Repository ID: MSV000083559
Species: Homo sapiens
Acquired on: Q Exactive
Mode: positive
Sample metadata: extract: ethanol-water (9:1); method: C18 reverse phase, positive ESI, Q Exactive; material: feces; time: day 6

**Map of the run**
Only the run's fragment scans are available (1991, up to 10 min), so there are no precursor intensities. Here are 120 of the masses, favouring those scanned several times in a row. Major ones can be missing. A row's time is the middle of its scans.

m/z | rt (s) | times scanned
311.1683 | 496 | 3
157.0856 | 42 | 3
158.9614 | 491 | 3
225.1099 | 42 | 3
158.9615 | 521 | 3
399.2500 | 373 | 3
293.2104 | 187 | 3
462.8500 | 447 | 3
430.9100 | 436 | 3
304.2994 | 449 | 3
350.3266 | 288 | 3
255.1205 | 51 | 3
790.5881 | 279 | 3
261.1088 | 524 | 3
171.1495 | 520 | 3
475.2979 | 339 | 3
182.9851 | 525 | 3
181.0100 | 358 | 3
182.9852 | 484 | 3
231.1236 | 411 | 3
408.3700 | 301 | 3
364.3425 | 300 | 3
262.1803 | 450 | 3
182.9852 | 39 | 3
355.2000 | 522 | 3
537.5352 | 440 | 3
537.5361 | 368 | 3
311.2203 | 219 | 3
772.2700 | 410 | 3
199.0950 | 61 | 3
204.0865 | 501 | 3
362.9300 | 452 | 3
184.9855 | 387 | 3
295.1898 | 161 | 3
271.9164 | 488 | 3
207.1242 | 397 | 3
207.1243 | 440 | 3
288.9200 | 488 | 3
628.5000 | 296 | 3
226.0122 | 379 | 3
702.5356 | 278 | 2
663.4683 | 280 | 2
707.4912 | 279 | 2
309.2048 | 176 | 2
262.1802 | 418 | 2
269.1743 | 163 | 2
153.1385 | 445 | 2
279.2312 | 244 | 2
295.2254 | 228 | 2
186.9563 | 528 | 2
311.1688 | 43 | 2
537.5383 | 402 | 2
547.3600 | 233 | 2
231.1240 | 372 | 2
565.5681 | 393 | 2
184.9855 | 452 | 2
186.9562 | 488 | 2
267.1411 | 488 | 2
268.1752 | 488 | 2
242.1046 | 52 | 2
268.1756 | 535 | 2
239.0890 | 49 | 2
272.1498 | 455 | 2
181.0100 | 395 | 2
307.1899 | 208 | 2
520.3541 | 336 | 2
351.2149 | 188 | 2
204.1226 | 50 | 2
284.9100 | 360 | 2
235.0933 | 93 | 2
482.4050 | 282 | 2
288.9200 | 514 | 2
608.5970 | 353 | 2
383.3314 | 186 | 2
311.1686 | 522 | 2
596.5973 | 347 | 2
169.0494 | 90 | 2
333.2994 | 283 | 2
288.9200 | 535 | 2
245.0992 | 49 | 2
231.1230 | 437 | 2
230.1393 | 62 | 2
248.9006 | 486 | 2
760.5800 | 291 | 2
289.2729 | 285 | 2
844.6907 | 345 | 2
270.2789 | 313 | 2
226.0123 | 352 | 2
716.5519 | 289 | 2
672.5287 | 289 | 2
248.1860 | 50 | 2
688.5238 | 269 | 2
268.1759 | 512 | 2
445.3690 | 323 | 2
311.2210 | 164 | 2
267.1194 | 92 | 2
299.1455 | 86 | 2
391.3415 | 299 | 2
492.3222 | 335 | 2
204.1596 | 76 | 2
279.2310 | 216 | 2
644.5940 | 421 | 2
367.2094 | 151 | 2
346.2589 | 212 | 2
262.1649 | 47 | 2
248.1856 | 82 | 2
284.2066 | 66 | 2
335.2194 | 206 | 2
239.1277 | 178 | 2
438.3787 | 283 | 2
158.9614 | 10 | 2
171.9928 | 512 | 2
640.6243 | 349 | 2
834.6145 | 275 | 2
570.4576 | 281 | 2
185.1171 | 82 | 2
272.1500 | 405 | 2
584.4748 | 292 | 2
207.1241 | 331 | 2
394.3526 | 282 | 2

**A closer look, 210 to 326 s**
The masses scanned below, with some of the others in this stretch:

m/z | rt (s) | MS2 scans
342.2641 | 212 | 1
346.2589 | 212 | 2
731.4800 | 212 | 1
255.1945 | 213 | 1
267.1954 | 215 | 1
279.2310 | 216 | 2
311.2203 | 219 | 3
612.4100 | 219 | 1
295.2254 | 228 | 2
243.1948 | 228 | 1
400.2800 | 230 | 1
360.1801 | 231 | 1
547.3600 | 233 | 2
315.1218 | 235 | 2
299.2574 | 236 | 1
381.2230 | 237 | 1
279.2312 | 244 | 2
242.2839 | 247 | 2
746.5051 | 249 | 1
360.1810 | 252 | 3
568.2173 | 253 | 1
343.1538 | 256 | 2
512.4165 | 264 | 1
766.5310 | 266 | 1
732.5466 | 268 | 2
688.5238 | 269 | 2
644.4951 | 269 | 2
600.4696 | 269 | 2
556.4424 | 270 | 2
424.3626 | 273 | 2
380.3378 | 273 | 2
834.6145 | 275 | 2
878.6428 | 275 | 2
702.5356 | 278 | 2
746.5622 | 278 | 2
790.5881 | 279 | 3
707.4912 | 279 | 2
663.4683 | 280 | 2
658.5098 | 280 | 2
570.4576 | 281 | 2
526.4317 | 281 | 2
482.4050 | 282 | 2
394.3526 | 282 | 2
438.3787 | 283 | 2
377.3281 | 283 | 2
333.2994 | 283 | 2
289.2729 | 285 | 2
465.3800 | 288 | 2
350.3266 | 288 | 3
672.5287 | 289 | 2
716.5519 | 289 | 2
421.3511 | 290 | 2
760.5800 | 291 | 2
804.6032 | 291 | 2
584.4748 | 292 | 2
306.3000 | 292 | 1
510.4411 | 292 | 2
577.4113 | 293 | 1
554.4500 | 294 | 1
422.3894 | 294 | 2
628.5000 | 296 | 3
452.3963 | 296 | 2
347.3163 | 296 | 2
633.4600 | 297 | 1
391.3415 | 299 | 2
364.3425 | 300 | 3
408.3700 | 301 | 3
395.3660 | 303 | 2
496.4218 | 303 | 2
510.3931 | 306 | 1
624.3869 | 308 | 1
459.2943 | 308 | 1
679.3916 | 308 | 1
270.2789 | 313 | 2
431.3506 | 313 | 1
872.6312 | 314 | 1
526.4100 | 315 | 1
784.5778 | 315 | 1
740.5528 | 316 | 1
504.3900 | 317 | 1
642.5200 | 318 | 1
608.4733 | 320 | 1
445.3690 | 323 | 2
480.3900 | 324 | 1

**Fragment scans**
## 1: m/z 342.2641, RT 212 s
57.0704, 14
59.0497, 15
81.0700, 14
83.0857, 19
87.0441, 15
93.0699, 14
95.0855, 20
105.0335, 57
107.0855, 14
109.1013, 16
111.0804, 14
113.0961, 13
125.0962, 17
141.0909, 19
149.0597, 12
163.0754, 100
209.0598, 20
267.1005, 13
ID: Ion formula C19H36NO4+; adduct and structure open. Confidence 0.93.
Peaks:
- 163.0754: C10H11O2+
- 149.0597: C9H9O2+
- 141.0909: C8H13O2+
- 125.0962: C8H13O+
- 113.0961: C7H13O+
- 111.0804: C7H11O+
- 109.1013: C8H13+
- 107.0855: C8H11+
- 105.0335: C7H5O+
- 95.0855: C7H11+
- 93.0699: C7H9+
- 87.0441: C4H7O2+
- 83.0857: C6H11+
- 81.0700: C6H9+
- 59.0497: C3H7O+
- 57.0704: C4H9+

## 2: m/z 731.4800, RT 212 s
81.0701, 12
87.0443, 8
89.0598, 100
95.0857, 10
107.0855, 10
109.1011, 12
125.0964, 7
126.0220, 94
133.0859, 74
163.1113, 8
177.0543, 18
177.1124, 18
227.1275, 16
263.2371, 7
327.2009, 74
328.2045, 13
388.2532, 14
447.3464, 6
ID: Small ions: 125.0964 C8H13O+, 109.1011 C8H13+, 107.0855 C8H11+, 95.0857 C7H11+, 89.0598 C4H9O2+, 87.0443 C4H7O2+, 81.0701 C6H9+. Often a marker: 89.0598 (polyethylene glycol unit); isomers are possible.

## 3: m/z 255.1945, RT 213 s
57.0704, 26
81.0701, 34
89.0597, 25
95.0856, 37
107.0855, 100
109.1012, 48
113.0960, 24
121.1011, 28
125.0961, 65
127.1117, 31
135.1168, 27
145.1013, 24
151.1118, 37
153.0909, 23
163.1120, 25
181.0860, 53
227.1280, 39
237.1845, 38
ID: C15H27O3+; most likely C15H26O3 as [M+H]+. No structure assigned. Confidence 0.94.
Peaks:
- 237.1845: C15H25O2+
- 153.0909: C9H13O2+
- 151.1118: C10H15O+
- 135.1168: C10H15+
- 127.1117: C8H15O+
- 125.0961: C8H13O+
- 121.1011: C9H13+
- 113.0960: C7H13O+
- 109.1012: C8H13+
- 107.0855: C8H11+
- 95.0856: C7H11+
- 81.0701: C6H9+
- 57.0704: C4H9+

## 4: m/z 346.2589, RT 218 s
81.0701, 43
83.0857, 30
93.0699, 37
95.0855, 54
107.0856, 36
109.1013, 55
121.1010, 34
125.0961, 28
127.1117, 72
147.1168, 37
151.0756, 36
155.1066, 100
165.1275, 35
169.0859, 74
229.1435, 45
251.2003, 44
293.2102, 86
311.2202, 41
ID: C18H36NO5+; most likely C18H32O5 as [M+NH4]+. No structure assigned. Confidence 0.82.
Peaks:
- 311.2202: C18H31O4+
- 293.2102: C18H29O3+
- 251.2003: C16H27O2+
- 229.1435: C12H21O4+
- 169.0859: C9H13O3+
- 165.1275: C11H17O+
- 155.1066: C9H15O2+
- 151.0756: C9H11O2+
- 147.1168: C11H15+
- 127.1117: C8H15O+
- 125.0961: C8H13O+
- 121.1010: C9H13+
- 109.1013: C8H13+
- 107.0856: C8H11+
- 95.0855: C7H11+
- 93.0699: C7H9+
- 83.0857: C6H11+
- 81.0701: C6H9+

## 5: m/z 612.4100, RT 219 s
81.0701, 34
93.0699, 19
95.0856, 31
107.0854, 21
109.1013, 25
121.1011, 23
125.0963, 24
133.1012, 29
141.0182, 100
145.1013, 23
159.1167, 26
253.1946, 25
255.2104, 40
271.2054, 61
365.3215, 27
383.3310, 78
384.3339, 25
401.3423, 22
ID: C33H58NO9+; most likely C33H54O9 as [M+NH4]+. No structure assigned. Confidence 0.98. Class: Steroids and steroid derivatives.
Peaks:
- 401.3423: C27H45O2+
- 383.3310: C27H43O+
- 271.2054: C19H27O+
- 255.2104: C19H27+
- 253.1946: C19H25+
- 159.1167: C12H15+
- 145.1013: C11H13+
- 141.0182: C6H5O4+
- 133.1012: C10H13+
- 125.0963: C8H13O+
- 121.1011: C9H13+
- 109.1013: C8H13+
- 107.0854: C8H11+
- 95.0856: C7H11+
- 93.0699: C7H9+
- 81.0701: C6H9+

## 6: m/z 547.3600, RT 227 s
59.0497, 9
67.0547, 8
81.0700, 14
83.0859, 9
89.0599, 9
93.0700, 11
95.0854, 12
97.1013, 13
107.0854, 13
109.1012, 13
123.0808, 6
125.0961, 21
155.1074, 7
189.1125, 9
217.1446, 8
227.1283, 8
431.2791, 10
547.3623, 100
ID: Tentative composition C30H52NaO7+. This spectrum alone may not be enough to confirm it. Confidence 0.63.
Peaks:
- 547.3623: C30H52NaO7+ (precursor)
- 431.2791: C24H40NaO5+
- 227.1283: C12H19O4+
- 217.1446: C11H21O4+
- 189.1125: C9H17O4+
- 155.1074: C9H15O2+
- 125.0961: C8H13O+
- 123.0808: C8H11O+
- 109.1012: C8H13+
- 107.0854: C8H11+
- 97.1013: C7H13+
- 95.0854: C7H11+
- 93.0700: C7H9+
- 83.0859: C6H11+
- 81.0700: C6H9+
- 67.0547: C5H7+
- 59.0497: C3H7O+

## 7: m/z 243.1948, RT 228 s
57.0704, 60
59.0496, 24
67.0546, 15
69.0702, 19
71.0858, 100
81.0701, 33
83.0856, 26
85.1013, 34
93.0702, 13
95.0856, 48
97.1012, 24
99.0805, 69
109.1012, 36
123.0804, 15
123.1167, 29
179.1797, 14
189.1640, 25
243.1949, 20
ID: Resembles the [M+H-H2O]+ spectrum of FA 18:1;O2 (m/z 297.2424); the precursor differs by -C4H6. 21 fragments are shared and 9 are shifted. Ion formula C14H27O3+. The link is tentative.
Peaks:
- 243.1949: C14H27O3+ (precursor)
- 189.1640: C14H21+
- 123.1167: C9H15+
- 109.1012: C8H13+
- 99.0805: C6H11O+
- 97.1012: C7H13+
- 95.0856: C7H11+
- 93.0702: C7H9+
- 85.1013: C6H13+
- 83.0856: C6H11+
- 81.0701: C6H9+
- 71.0858: C5H11+
- 69.0702: C5H9+
- 67.0546: C5H7+
- 59.0496: C3H7O+
- 57.0704: C4H9+

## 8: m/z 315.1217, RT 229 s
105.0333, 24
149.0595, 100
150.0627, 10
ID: [M+H]+ of C18H18O5, probably Diethylene glycol dibenzoate, O=C(OCCOCCOC(=O)c1ccccc1)c1ccccc1. Confidence 0.84.
Structure candidates for C18H18O5 [M+H]+, most likely first:
- 0.84 Diethylene glycol dibenzoate, O=C(OCCOCCOC(=O)c1ccccc1)c1ccccc1
- 0.16 none of these
Peaks:
- 149.0595: C9H9O2+ (*CCOC(=O)c1ccccc1)
- 105.0333: C7H5O+ benzoyl

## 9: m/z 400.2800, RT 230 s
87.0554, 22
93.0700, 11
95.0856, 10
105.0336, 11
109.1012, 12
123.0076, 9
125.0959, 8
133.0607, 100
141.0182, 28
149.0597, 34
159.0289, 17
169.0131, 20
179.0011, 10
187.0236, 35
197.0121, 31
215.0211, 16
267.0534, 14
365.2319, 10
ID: C20H38N3O5+; most likely C20H37N3O5 as [M+H]+. No structure assigned. Confidence 0.93. Class: Carboxylic acids and derivatives.
Structure candidates for C20H37N3O5 [M+H]+, most likely first:
- 0.44 CCCCCCCCCCCCCC(=O)NCC(=O)NC(CC(N)=O)C(=O)O
- 0.56 none of these
Peaks:
- 169.0131: C7H5O5+
- 159.0289: C6H7O5+
- 149.0597: C9H9O2+
- 141.0182: C6H5O4+
- 133.0607: C4H9N2O3+
- 125.0959: C8H13O+
- 109.1012: C8H13+
- 105.0336: C7H5O+
- 95.0856: C7H11+
- 93.0700: C7H9+
- 87.0554: C3H7N2O+

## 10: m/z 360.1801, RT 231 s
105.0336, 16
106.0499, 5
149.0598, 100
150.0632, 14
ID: Tentative composition C20H26NO5+. Confidence 0.53.
Peaks:
- 149.0598: C9H9O2+
- 106.0499: C3H8NO3+
- 105.0336: C7H5O+

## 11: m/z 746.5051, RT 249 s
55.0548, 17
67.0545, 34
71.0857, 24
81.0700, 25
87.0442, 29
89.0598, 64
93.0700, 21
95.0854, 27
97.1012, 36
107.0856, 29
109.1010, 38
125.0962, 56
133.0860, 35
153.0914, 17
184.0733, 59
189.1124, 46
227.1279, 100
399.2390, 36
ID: Small ions: 109.1010 C8H13+, 107.0856 C8H11+, 97.1012 C7H13+, 95.0854 C7H11+, 93.0700 C7H9+, 89.0598 C4H9O2+, 87.0442 C4H7O2+, 81.0700 C6H9+, 71.0857 C5H11+, 67.0545 C5H7+, 55.0548 C4H7+. Often a marker: 89.0598 (polyethylene glycol unit); isomers are possible.

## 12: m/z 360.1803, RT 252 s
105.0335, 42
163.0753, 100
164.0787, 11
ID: [M+NH4]+ of C20H22O5; best candidate, uncertain: Di(propylene glycol) dibenzoate, CC(COCC(C)OC(=O)c1ccccc1)OC(=O)c1ccccc1. Confidence 0.63. Class: Benzene and substituted derivatives.
Structure candidates for C20H22O5 [M+NH4]+, most likely first:
- 0.63 Di(propylene glycol) dibenzoate, CC(COCC(C)OC(=O)c1ccccc1)OC(=O)c1ccccc1
- 0.14 2-(2-benzoyloxypropoxy)propyl benzoate, CC(COC(=O)c1ccccc1)OCC(C)OC(=O)c1ccccc1
- 0.06 2-(1-benzoyloxypropan-2-yloxy)propyl benzoate, CC(COC(=O)c1ccccc1)OC(C)COC(=O)c1ccccc1
- 0.04 3-(3-benzoyloxypropoxy)propyl benzoate, O=C(OCCCOCCCOC(=O)c1ccccc1)c1ccccc1
- 0.13 none of these
Peaks:
- 163.0753: C10H11O2+
- 105.0335: C7H5O+

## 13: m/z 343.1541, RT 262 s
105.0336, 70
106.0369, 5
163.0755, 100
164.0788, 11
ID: [M+H]+ of C20H22O5; best candidate, uncertain: Di(propylene glycol) dibenzoate, CC(COCC(C)OC(=O)c1ccccc1)OC(=O)c1ccccc1. Confidence 0.61. Class: Benzene and substituted derivatives.
Structure candidates for C20H22O5 [M+H]+, most likely first:
- 0.61 Di(propylene glycol) dibenzoate, CC(COCC(C)OC(=O)c1ccccc1)OC(=O)c1ccccc1
- 0.11 2-(2-benzoyloxypropoxy)propyl benzoate, CC(COC(=O)c1ccccc1)OCC(C)OC(=O)c1ccccc1
- 0.10 3-(3-benzoyloxypropoxy)propyl benzoate, O=C(OCCCOCCCOC(=O)c1ccccc1)c1ccccc1
- 0.09 2-(1-benzoyloxypropan-2-yloxy)propyl benzoate, CC(COC(=O)c1ccccc1)OC(C)COC(=O)c1ccccc1
- 0.09 none of these
Peaks:
- 163.0755: C10H11O2+
- 105.0336: C7H5O+

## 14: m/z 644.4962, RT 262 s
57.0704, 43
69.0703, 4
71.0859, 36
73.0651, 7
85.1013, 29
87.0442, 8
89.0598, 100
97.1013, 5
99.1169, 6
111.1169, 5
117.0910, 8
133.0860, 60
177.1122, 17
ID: [M+NH4]+ of C32H66O11; a weak lead is CCCCCCCCCCCCOCCOCCOCCOCCOCCOCCOCCOCCOCCOCCO or something close to it. Confidence 0.54. Class: Organooxygen compounds.
Peaks:
- 177.1122: C8H17O4+
- 133.0860: C6H13O3+
- 117.0910: C6H13O2+
- 111.1169: C8H15+
- 99.1169: C7H15+
- 97.1013: C7H13+
- 89.0598: C4H9O2+
- 87.0442: C4H7O2+
- 85.1013: C6H13+
- 73.0651: C4H9O+
- 71.0859: C5H11+
- 69.0703: C5H9+
- 57.0704: C4H9+

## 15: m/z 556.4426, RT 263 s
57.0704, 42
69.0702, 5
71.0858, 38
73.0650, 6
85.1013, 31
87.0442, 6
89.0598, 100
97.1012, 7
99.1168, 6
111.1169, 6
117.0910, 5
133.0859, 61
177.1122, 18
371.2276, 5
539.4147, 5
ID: [M+NH4]+ of C28H58O9; probably Octaethylene glycol monododecyl ether, CCCCCCCCCCCCOCCOCCOCCOCCOCCOCCOCCOCCO or a near isomer. Confidence 0.73. Class: Organooxygen compounds.
Peaks:
- 539.4147: C28H59O9+
- 371.2276: C16H35O9+
- 177.1122: C8H17O4+
- 133.0859: C6H13O3+
- 117.0910: C6H13O2+
- 111.1169: C8H15+
- 99.1168: C7H15+
- 97.1012: C7H13+
- 89.0598: C4H9O2+
- 87.0442: C4H7O2+
- 85.1013: C6H13+
- 73.0650: C4H9O+
- 71.0858: C5H11+
- 69.0702: C5H9+
- 57.0704: C4H9+

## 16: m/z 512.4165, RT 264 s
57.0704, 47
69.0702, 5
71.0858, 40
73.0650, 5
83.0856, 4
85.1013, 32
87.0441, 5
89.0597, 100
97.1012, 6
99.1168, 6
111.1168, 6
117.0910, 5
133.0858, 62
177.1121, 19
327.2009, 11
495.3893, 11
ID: [M+NH4]+ of C26H54O8; a weak lead is Dodecylheptaglycol, CCCCCCCCCCCCOCCOCCOCCOCCOCCOCCOCCO or something close to it. Confidence 0.54. Class: Organooxygen compounds.
Peaks:
- 495.3893: C26H55O8+
- 327.2009: C14H31O8+
- 177.1121: C8H17O4+
- 133.0858: C6H13O3+
- 117.0910: C6H13O2+
- 111.1168: C8H15+
- 99.1168: C7H15+
- 97.1012: C7H13+
- 89.0597: C4H9O2+
- 87.0441: C4H7O2+
- 85.1013: C6H13+
- 83.0856: C6H11+
- 73.0650: C4H9O+
- 71.0858: C5H11+
- 69.0702: C5H9+
- 57.0704: C4H9+

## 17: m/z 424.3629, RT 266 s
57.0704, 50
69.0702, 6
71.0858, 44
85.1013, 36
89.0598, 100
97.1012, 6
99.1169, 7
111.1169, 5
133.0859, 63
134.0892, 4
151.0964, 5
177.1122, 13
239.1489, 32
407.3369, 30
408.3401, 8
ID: [M+NH4]+ of C22H46O6; a weak lead is Laureth-5, CCCCCCCCCCCCOCCOCCOCCOCCOCCO or something close to it. Confidence 0.69. Class: Organooxygen compounds.
Peaks:
- 407.3369: C22H47O6+
- 239.1489: C10H23O6+
- 151.0964: C6H15O4+
- 111.1169: C8H15+
- 99.1169: C7H15+
- 97.1012: C7H13+
- 85.1013: C6H13+
- 71.0858: C5H11+
- 69.0702: C5H9+
- 57.0704: C4H9+

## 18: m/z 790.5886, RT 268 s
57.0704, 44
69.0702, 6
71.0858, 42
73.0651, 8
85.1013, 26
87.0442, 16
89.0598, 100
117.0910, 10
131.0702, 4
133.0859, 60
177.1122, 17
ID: C39H84NO14+; most likely C39H80O14 as [M+NH4]+. No structure assigned. Confidence 0.90.
Structure candidates for C39H80O14 [M+NH4]+, most likely first:
- 0.26 CCCCCCCCCCCCCOCCOCCOCCOCCOCCOCCOCCOCCOCCOCCOCCOCCOCCO
- 0.05 CC(C)CCCCCCCCCCOCCOCCOCCOCCOCCOCCOCCOCCOCCOCCOCCOCCOCCO
- 0.69 none of these
Peaks:
- 177.1122: C8H17O4+
- 133.0859: C6H13O3+
- 131.0702: C6H11O3+
- 117.0910: C6H13O2+
- 89.0598: C4H9O2+
- 87.0442: C4H7O2+
- 85.1013: C6H13+
- 73.0651: C4H9O+
- 71.0858: C5H11+
- 69.0702: C5H9+
- 57.0704: C4H9+

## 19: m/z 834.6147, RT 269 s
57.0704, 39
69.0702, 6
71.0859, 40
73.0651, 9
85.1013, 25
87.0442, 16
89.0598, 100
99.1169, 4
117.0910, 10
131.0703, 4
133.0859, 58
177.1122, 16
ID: C41H88NO15+; most likely C41H84O15 as [M+NH4]+. No structure assigned. Confidence 0.83. Class: Organooxygen compounds.
Structure candidates for C41H84O15 [M+NH4]+, most likely first:
- 0.28 CCCCCCCCCCCCCOCCOCCOCCOCCOCCOCCOCCOCCOCCOCCOCCOCCOCCOCCO
- 0.06 CC(C)CCCCCCCCCCOCCOCCOCCOCCOCCOCCOCCOCCOCCOCCOCCOCCOCCOCCO
- 0.66 none of these
Peaks:
- 177.1122: C8H17O4+
- 133.0859: C6H13O3+
- 131.0703: C6H11O3+
- 117.0910: C6H13O2+
- 99.1169: C7H15+
- 89.0598: C4H9O2+
- 87.0442: C4H7O2+
- 85.1013: C6H13+
- 73.0651: C4H9O+
- 71.0859: C5H11+
- 69.0702: C5H9+
- 57.0704: C4H9+

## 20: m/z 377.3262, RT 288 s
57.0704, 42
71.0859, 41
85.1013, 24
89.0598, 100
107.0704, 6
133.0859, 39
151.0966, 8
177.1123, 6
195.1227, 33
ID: Ion formula C21H45O5+; adduct and structure open. Confidence 1.00. Class: Organooxygen compounds.
Peaks:
- 195.1227: C8H19O5+
- 151.0966: C6H15O4+
- 107.0704: C4H11O3+
- 85.1013: C6H13+
- 71.0859: C5H11+
- 57.0704: C4H9+

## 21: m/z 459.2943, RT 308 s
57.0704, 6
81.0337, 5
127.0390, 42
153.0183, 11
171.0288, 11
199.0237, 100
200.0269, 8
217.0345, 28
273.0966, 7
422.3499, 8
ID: C24H43O8+; most likely C24H42O8 as [M+H]+. No structure assigned. Confidence 0.96. Class: Carboxylic acids and derivatives.
Structure candidates for C24H42O8 [M+H]+, most likely first:
- 0.37 tetrabutyl butane-1,2,3,4-tetracarboxylate, CCCCOC(=O)CC(C(=O)OCCCC)C(CC(=O)OCCCC)C(=O)OCCCC
- 0.13 tetrakis(2-methylpropyl) butane-1,2,3,4-tetracarboxylate, CC(C)COC(=O)CC(C(=O)OCC(C)C)C(CC(=O)OCC(C)C)C(=O)OCC(C)C
- 0.04 tetrabutan-2-yl butane-1,2,3,4-tetracarboxylate, CCC(C)OC(=O)CC(C(=O)OC(C)CC)C(CC(=O)OC(C)CC)C(=O)OC(C)CC
- 0.03 tetratert-butyl butane-1,2,3,4-tetracarboxylate, CC(C)(C)OC(=O)CC(C(=O)OC(C)(C)C)C(CC(=O)OC(C)(C)C)C(=O)OC(C)(C)C
- 0.43 none of these
Peaks:
- 273.0966: C12H17O7+
- 217.0345: C8H9O7+
- 199.0237: C8H7O6+
- 171.0288: C7H7O5+
- 153.0183: C7H5O4+
- 127.0390: C6H7O3+
- 81.0337: C5H5O+
- 57.0704: C4H9+

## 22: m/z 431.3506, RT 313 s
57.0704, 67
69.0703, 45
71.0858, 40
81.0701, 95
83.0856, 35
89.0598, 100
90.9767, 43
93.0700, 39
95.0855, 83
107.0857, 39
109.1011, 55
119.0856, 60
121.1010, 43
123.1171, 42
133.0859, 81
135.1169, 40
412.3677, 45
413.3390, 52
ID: C28H47O3+; most likely C28H46O3 as [M+H]+. No structure assigned. Confidence 0.76.
Peaks:
- 413.3390: C28H45O2+
- 135.1169: C10H15+
- 123.1171: C9H15+
- 121.1010: C9H13+
- 119.0856: C9H11+
- 109.1011: C8H13+
- 107.0857: C8H11+
- 95.0855: C7H11+
- 93.0700: C7H9+
- 83.0856: C6H11+
- 81.0701: C6H9+
- 71.0858: C5H11+
- 69.0703: C5H9+
- 57.0704: C4H9+

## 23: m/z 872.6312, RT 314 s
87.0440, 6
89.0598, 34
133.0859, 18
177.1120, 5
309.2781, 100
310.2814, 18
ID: C44H90NO15+; most likely C44H86O15 as [M+NH4]+. No structure assigned. Confidence 0.92.
Structure candidates for C44H86O15 [M+NH4]+, most likely first:
- 0.20 CCCCCCCCC=CCCCCCCCC(=O)OCCOCCOCCOCCOCCOCCOCCOCCOCCOCCOCCOCCOCCO (in silico)
- 0.80 none of these
Peaks:
- 309.2781: C20H37O2+
- 177.1120: C8H17O4+
- 133.0859: C6H13O3+
- 89.0598: C4H9O2+
- 87.0440: C4H7O2+

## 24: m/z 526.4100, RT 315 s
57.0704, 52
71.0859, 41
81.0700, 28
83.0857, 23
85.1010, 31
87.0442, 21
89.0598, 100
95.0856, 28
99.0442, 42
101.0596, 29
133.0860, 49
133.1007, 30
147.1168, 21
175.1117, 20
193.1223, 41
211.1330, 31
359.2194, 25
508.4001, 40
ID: Ion formula C30H56NO6+; adduct and structure open. Confidence 0.93.
Peaks:
- 508.4001: C30H54NO5+
- 211.1330: C12H19O3+
- 193.1223: C12H17O2+
- 175.1117: C12H15O+
- 147.1168: C11H15+
- 133.1007: C10H13+
- 101.0596: C5H9O2+
- 99.0442: C5H7O2+
- 95.0856: C7H11+
- 87.0442: C4H7O2+
- 85.1010: C6H13+
- 83.0857: C6H11+
- 81.0700: C6H9+
- 71.0859: C5H11+
- 57.0704: C4H9+

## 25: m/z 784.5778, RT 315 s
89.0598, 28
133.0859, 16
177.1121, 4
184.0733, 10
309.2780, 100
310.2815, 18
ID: C40H82NO13+; most likely C40H78O13 as [M+NH4]+. No structure assigned. Confidence 0.98.
Structure candidates for C40H78O13 [M+NH4]+, most likely first:
- 0.20 CCCCCCCCC=CCCCCCCCC(=O)OCCOCCOCCOCCOCCOCCOCCOCCOCCOCCOCCO (in silico)
- 0.80 none of these
Peaks:
- 309.2780: C20H37O2+
- 177.1121: C8H17O4+
- 133.0859: C6H13O3+
- 89.0598: C4H9O2+

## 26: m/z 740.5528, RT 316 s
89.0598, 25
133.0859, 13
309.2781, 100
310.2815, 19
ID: C38H78NO12+; most likely C38H74O12 as [M+NH4]+. No structure assigned. Confidence 1.00. Class: Fatty Acyls.
Structure candidates for C38H74O12 [M+NH4]+, most likely first:
- 0.22 CCCCCCCCC=CCCCCCCCC(=O)OCCOCCOCCOCCOCCOCCOCCOCCOCCOCCO (in silico)
- 0.78 none of these
Peaks:
- 309.2781: C20H37O2+
- 133.0859: C6H13O3+
- 89.0598: C4H9O2+

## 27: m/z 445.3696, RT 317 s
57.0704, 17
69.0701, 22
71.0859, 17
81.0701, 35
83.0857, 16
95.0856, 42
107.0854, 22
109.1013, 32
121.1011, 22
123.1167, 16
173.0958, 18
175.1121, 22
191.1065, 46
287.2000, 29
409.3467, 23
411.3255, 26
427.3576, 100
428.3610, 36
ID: C29H49O3+; most likely C29H48O3 as [M+H]+. No structure assigned. Confidence 0.96. Class: Steroids and steroid derivatives.
Peaks:
- 427.3576: C29H47O2+
- 411.3255: C28H43O2+
- 409.3467: C29H45O+
- 287.2000: C19H27O2+
- 191.1065: C12H15O2+
- 175.1121: C12H15O+
- 173.0958: C12H13O+
- 123.1167: C9H15+
- 121.1011: C9H13+
- 109.1013: C8H13+
- 107.0854: C8H11+
- 95.0856: C7H11+
- 83.0857: C6H11+
- 81.0701: C6H9+
- 71.0859: C5H11+
- 69.0701: C5H9+
- 57.0704: C4H9+

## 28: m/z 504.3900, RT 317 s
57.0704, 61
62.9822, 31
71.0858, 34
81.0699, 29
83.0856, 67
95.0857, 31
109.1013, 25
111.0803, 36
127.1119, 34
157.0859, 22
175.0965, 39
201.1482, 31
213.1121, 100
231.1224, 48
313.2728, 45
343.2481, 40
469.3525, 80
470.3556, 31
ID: C27H54NO7+; most likely C27H50O7 as [M+NH4]+. No structure assigned. Confidence 0.98. Class: Glycerolipids.
Peaks:
- 469.3525: C27H49O6+
- 343.2481: C19H35O5+
- 313.2728: C19H37O3+
- 231.1224: C11H19O5+
- 213.1121: C11H17O4+
- 201.1482: C11H21O3+
- 175.0965: C8H15O4+
- 157.0859: C8H13O3+
- 127.1119: C8H15O+
- 111.0803: C7H11O+
- 109.1013: C8H13+
- 95.0857: C7H11+
- 83.0856: C6H11+
- 81.0699: C6H9+
- 71.0858: C5H11+
- 57.0704: C4H9+

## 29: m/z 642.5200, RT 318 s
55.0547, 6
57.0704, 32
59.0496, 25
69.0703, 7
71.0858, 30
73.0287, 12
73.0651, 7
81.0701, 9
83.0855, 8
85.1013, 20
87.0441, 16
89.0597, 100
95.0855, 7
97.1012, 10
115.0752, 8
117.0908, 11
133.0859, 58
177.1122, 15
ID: C33H72NO10+; most likely C33H68O10 as [M+NH4]+. No structure assigned. Confidence 0.96. Class: Organooxygen compounds.
Peaks:
- 177.1122: C8H17O4+
- 133.0859: C6H13O3+
- 117.0908: C6H13O2+
- 115.0752: C6H11O2+
- 97.1012: C7H13+
- 95.0855: C7H11+
- 89.0597: C4H9O2+
- 87.0441: C4H7O2+
- 85.1013: C6H13+
- 83.0855: C6H11+
- 81.0701: C6H9+
- 73.0651: C4H9O+
- 73.0287: C3H5O2+
- 71.0858: C5H11+
- 69.0703: C5H9+
- 59.0496: C3H7O+
- 57.0704: C4H9+
- 55.0547: C4H7+

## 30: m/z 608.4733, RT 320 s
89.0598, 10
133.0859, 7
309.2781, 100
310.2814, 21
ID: C32H66NO9+; most likely C32H62O9 as [M+NH4]+. No structure assigned. Confidence 1.00. Class: Fatty Acyls.
Structure candidates for C32H62O9 [M+NH4]+, most likely first:
- 0.17 CCCCCCCCC=CCCCCCCCC(=O)OCCOCCOCCOCCOCCOCCOCCO (in silico)
- 0.83 none of these
Peaks:
- 309.2781: C20H37O2+

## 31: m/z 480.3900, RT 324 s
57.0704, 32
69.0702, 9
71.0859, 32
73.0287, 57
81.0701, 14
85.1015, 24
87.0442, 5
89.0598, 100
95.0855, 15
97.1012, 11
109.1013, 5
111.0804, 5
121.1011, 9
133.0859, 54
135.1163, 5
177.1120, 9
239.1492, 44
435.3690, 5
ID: C25H54NO7+; most likely C25H50O7 as [M+NH4]+. No structure assigned. Confidence 0.90. Class: Carboxylic acids and derivatives.
Structure candidates for C25H50O7 [M+NH4]+, most likely first:
- 0.11 CCCCCCCCCCCCCCOCCOCCOCCOCCOCCOC=O (in silico)
- 0.05 CCCCCCCCCCCCCOCCOCCOCCOCCOCCOC(C)=O
- 0.84 none of these
Peaks:
- 435.3690: C24H51O6+
- 239.1492: C10H23O6+
- 135.1163: C10H15+
- 121.1011: C9H13+
- 111.0804: C7H11O+
- 109.1013: C8H13+
- 97.1012: C7H13+
- 95.0855: C7H11+
- 87.0442: C4H7O2+
- 85.1015: C6H13+
- 81.0701: C6H9+
- 73.0287: C3H5O2+
- 71.0859: C5H11+
- 69.0702: C5H9+
- 57.0704: C4H9+

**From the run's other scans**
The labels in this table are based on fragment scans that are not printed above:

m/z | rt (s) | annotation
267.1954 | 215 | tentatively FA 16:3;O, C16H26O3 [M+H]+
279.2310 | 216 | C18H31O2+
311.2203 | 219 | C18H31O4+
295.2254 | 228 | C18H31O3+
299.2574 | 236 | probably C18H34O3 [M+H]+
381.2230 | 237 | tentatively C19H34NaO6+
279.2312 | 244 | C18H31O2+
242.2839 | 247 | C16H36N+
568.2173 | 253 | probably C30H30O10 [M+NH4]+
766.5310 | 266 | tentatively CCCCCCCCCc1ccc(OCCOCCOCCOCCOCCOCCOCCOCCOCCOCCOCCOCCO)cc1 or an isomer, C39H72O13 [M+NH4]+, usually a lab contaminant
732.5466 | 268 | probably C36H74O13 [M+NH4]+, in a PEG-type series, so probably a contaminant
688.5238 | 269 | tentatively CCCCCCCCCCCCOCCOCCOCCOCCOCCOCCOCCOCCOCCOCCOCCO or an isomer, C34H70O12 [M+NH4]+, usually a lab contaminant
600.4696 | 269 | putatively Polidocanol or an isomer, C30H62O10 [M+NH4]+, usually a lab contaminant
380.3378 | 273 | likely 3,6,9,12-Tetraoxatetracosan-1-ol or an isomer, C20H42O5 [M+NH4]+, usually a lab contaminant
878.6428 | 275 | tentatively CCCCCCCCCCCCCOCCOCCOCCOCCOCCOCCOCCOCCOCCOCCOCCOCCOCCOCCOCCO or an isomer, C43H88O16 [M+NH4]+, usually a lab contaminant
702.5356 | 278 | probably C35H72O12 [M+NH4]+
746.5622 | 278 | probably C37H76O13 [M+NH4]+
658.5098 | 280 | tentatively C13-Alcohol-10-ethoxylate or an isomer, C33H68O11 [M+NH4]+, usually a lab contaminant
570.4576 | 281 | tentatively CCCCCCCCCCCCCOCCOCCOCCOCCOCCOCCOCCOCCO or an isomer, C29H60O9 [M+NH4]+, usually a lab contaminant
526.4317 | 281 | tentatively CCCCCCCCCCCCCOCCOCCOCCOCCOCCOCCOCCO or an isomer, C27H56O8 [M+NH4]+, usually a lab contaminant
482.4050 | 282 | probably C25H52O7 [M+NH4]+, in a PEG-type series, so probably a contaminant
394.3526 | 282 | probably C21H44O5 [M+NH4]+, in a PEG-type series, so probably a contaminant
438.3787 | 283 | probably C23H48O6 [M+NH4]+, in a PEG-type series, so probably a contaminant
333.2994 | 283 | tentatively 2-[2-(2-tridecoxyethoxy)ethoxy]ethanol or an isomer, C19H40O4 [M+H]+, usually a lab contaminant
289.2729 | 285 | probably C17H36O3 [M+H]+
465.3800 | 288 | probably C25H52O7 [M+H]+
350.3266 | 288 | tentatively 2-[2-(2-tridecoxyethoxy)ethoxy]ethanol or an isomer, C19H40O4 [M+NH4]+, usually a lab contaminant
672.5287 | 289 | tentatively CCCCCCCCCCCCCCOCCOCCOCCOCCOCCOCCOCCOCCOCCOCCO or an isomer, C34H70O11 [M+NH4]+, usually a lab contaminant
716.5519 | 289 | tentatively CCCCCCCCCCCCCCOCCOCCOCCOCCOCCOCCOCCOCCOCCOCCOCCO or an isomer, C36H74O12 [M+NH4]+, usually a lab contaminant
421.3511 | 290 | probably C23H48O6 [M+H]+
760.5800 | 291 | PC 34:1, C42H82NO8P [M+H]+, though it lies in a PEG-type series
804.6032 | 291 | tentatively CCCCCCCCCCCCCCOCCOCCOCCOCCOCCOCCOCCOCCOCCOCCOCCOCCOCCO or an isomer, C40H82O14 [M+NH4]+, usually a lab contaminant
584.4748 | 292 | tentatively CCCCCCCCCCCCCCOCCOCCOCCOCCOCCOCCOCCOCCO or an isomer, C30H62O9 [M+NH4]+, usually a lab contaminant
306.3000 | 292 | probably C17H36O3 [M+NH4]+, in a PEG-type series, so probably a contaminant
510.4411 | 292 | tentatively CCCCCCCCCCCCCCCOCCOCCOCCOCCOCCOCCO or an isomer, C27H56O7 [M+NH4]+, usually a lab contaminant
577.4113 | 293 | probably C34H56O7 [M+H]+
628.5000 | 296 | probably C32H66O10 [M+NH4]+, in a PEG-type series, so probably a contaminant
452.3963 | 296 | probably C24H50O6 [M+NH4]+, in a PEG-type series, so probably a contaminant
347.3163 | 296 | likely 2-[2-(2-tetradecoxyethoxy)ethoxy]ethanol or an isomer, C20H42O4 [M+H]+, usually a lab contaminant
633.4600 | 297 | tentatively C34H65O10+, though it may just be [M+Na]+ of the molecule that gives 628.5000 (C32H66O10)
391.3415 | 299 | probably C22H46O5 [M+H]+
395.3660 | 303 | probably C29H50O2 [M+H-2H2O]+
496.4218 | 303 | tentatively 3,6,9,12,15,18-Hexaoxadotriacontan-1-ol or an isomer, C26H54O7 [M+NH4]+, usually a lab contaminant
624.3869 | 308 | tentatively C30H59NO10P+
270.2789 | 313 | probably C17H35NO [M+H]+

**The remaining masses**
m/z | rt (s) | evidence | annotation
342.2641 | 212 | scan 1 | C19H36NO4+
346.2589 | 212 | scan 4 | probably C18H32O5 [M+NH4]+
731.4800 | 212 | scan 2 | unknown
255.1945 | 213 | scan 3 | probably C15H26O3 [M+H]+
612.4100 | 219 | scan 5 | probably C33H54O9 [M+NH4]+
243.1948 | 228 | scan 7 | C14H27O3+
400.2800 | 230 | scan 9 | probably C20H37N3O5 [M+H]+
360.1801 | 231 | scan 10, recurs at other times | tentatively C20H26NO5+ (perhaps background, or a peak's tail)
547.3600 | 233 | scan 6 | tentatively C30H52NaO7+
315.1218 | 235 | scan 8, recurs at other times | likely Diethylene glycol dibenzoate, C18H18O5 [M+H]+, usually a lab contaminant (perhaps background, or a peak's tail)
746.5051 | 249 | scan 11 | unknown
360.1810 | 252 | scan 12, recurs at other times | tentatively Di(propylene glycol) dibenzoate, C20H22O5 [M+NH4]+, usually a lab contaminant (perhaps background, or a peak's tail)
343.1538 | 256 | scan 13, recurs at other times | tentatively Di(propylene glycol) dibenzoate, C20H22O5 [M+H]+, usually a lab contaminant (perhaps background, or a peak's tail)
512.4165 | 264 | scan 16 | tentatively Dodecylheptaglycol or an isomer, C26H54O8 [M+NH4]+, usually a lab contaminant
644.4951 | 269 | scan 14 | tentatively CCCCCCCCCCCCOCCOCCOCCOCCOCCOCCOCCOCCOCCOCCO or an isomer, C32H66O11 [M+NH4]+, usually a lab contaminant
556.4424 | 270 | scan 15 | likely Octaethylene glycol monododecyl ether or an isomer, C28H58O9 [M+NH4]+, usually a lab contaminant
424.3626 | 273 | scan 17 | tentatively Laureth-5 or an isomer, C22H46O6 [M+NH4]+, usually a lab contaminant
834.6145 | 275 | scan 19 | probably C41H84O15 [M+NH4]+
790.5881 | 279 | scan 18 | probably C39H80O14 [M+NH4]+
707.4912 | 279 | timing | probably [M+Na]+ of the molecule that gives 702.5356 (C35H72O12)
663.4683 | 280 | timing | probably [M+Na]+ of the molecule that gives 658.5098 (tentatively C13-Alcohol-10-ethoxylate or an isomer), usually a lab contaminant
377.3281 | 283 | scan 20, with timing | probably [M+H]+ of the molecule that gives 394.3526 (C21H44O5), in a PEG-type series, so probably a contaminant
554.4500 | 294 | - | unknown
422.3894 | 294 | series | likely a PEG-type polymer or detergent, one of a series with steps of C2H4O
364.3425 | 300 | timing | probably [M+NH4]+ of the molecule that gives 347.3163 (likely 2-[2-(2-tetradecoxyethoxy)ethoxy]ethanol or an isomer), usually a lab contaminant
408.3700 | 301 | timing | probably [M+NH4]+ of the molecule that gives 391.3415 (C22H46O5)
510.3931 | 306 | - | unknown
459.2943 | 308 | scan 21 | probably C24H42O8 [M+H]+
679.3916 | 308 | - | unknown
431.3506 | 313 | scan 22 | probably C28H46O3 [M+H]+
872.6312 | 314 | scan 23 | probably C44H86O15 [M+NH4]+, in a PEG-type series, so probably a contaminant
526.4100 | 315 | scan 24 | C30H56NO6+
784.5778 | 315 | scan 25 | probably C40H78O13 [M+NH4]+, in a PEG-type series, so probably a contaminant
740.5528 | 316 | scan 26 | probably C38H74O12 [M+NH4]+, in a PEG-type series, so probably a contaminant
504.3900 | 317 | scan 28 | probably C27H50O7 [M+NH4]+
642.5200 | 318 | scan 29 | probably C33H68O10 [M+NH4]+
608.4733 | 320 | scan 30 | probably C32H62O9 [M+NH4]+, in a PEG-type series, so probably a contaminant
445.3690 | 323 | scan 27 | probably C29H48O3 [M+H]+
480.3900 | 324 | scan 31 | probably C25H50O7 [M+NH4]+

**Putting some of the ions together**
- At 278 s, 2 masses probably come from one molecule, C35H72O12: 702.5356 [M+NH4]+ and 707.4912 [M+Na]+.
- At 280 s, 2 masses probably come from one molecule, tentatively C13-Alcohol-10-ethoxylate or an isomer (C33H68O11), usually a lab contaminant: 658.5098 [M+NH4]+ and 663.4683 [M+Na]+.
- At 282 s, 2 masses probably come from one molecule, C21H44O5, in a PEG-type series, so probably a contaminant: 394.3526 [M+NH4]+ and 377.3281 [M+H]+.
- At 296 s, 2 masses probably come from one molecule, likely 2-[2-(2-tetradecoxyethoxy)ethoxy]ethanol or an isomer (C20H42O4), usually a lab contaminant: 347.3163 [M+H]+ and 364.3425 [M+NH4]+.
- At 299 s, 2 masses probably come from one molecule, C22H46O5: 391.3415 [M+H]+ and 408.3700 [M+NH4]+.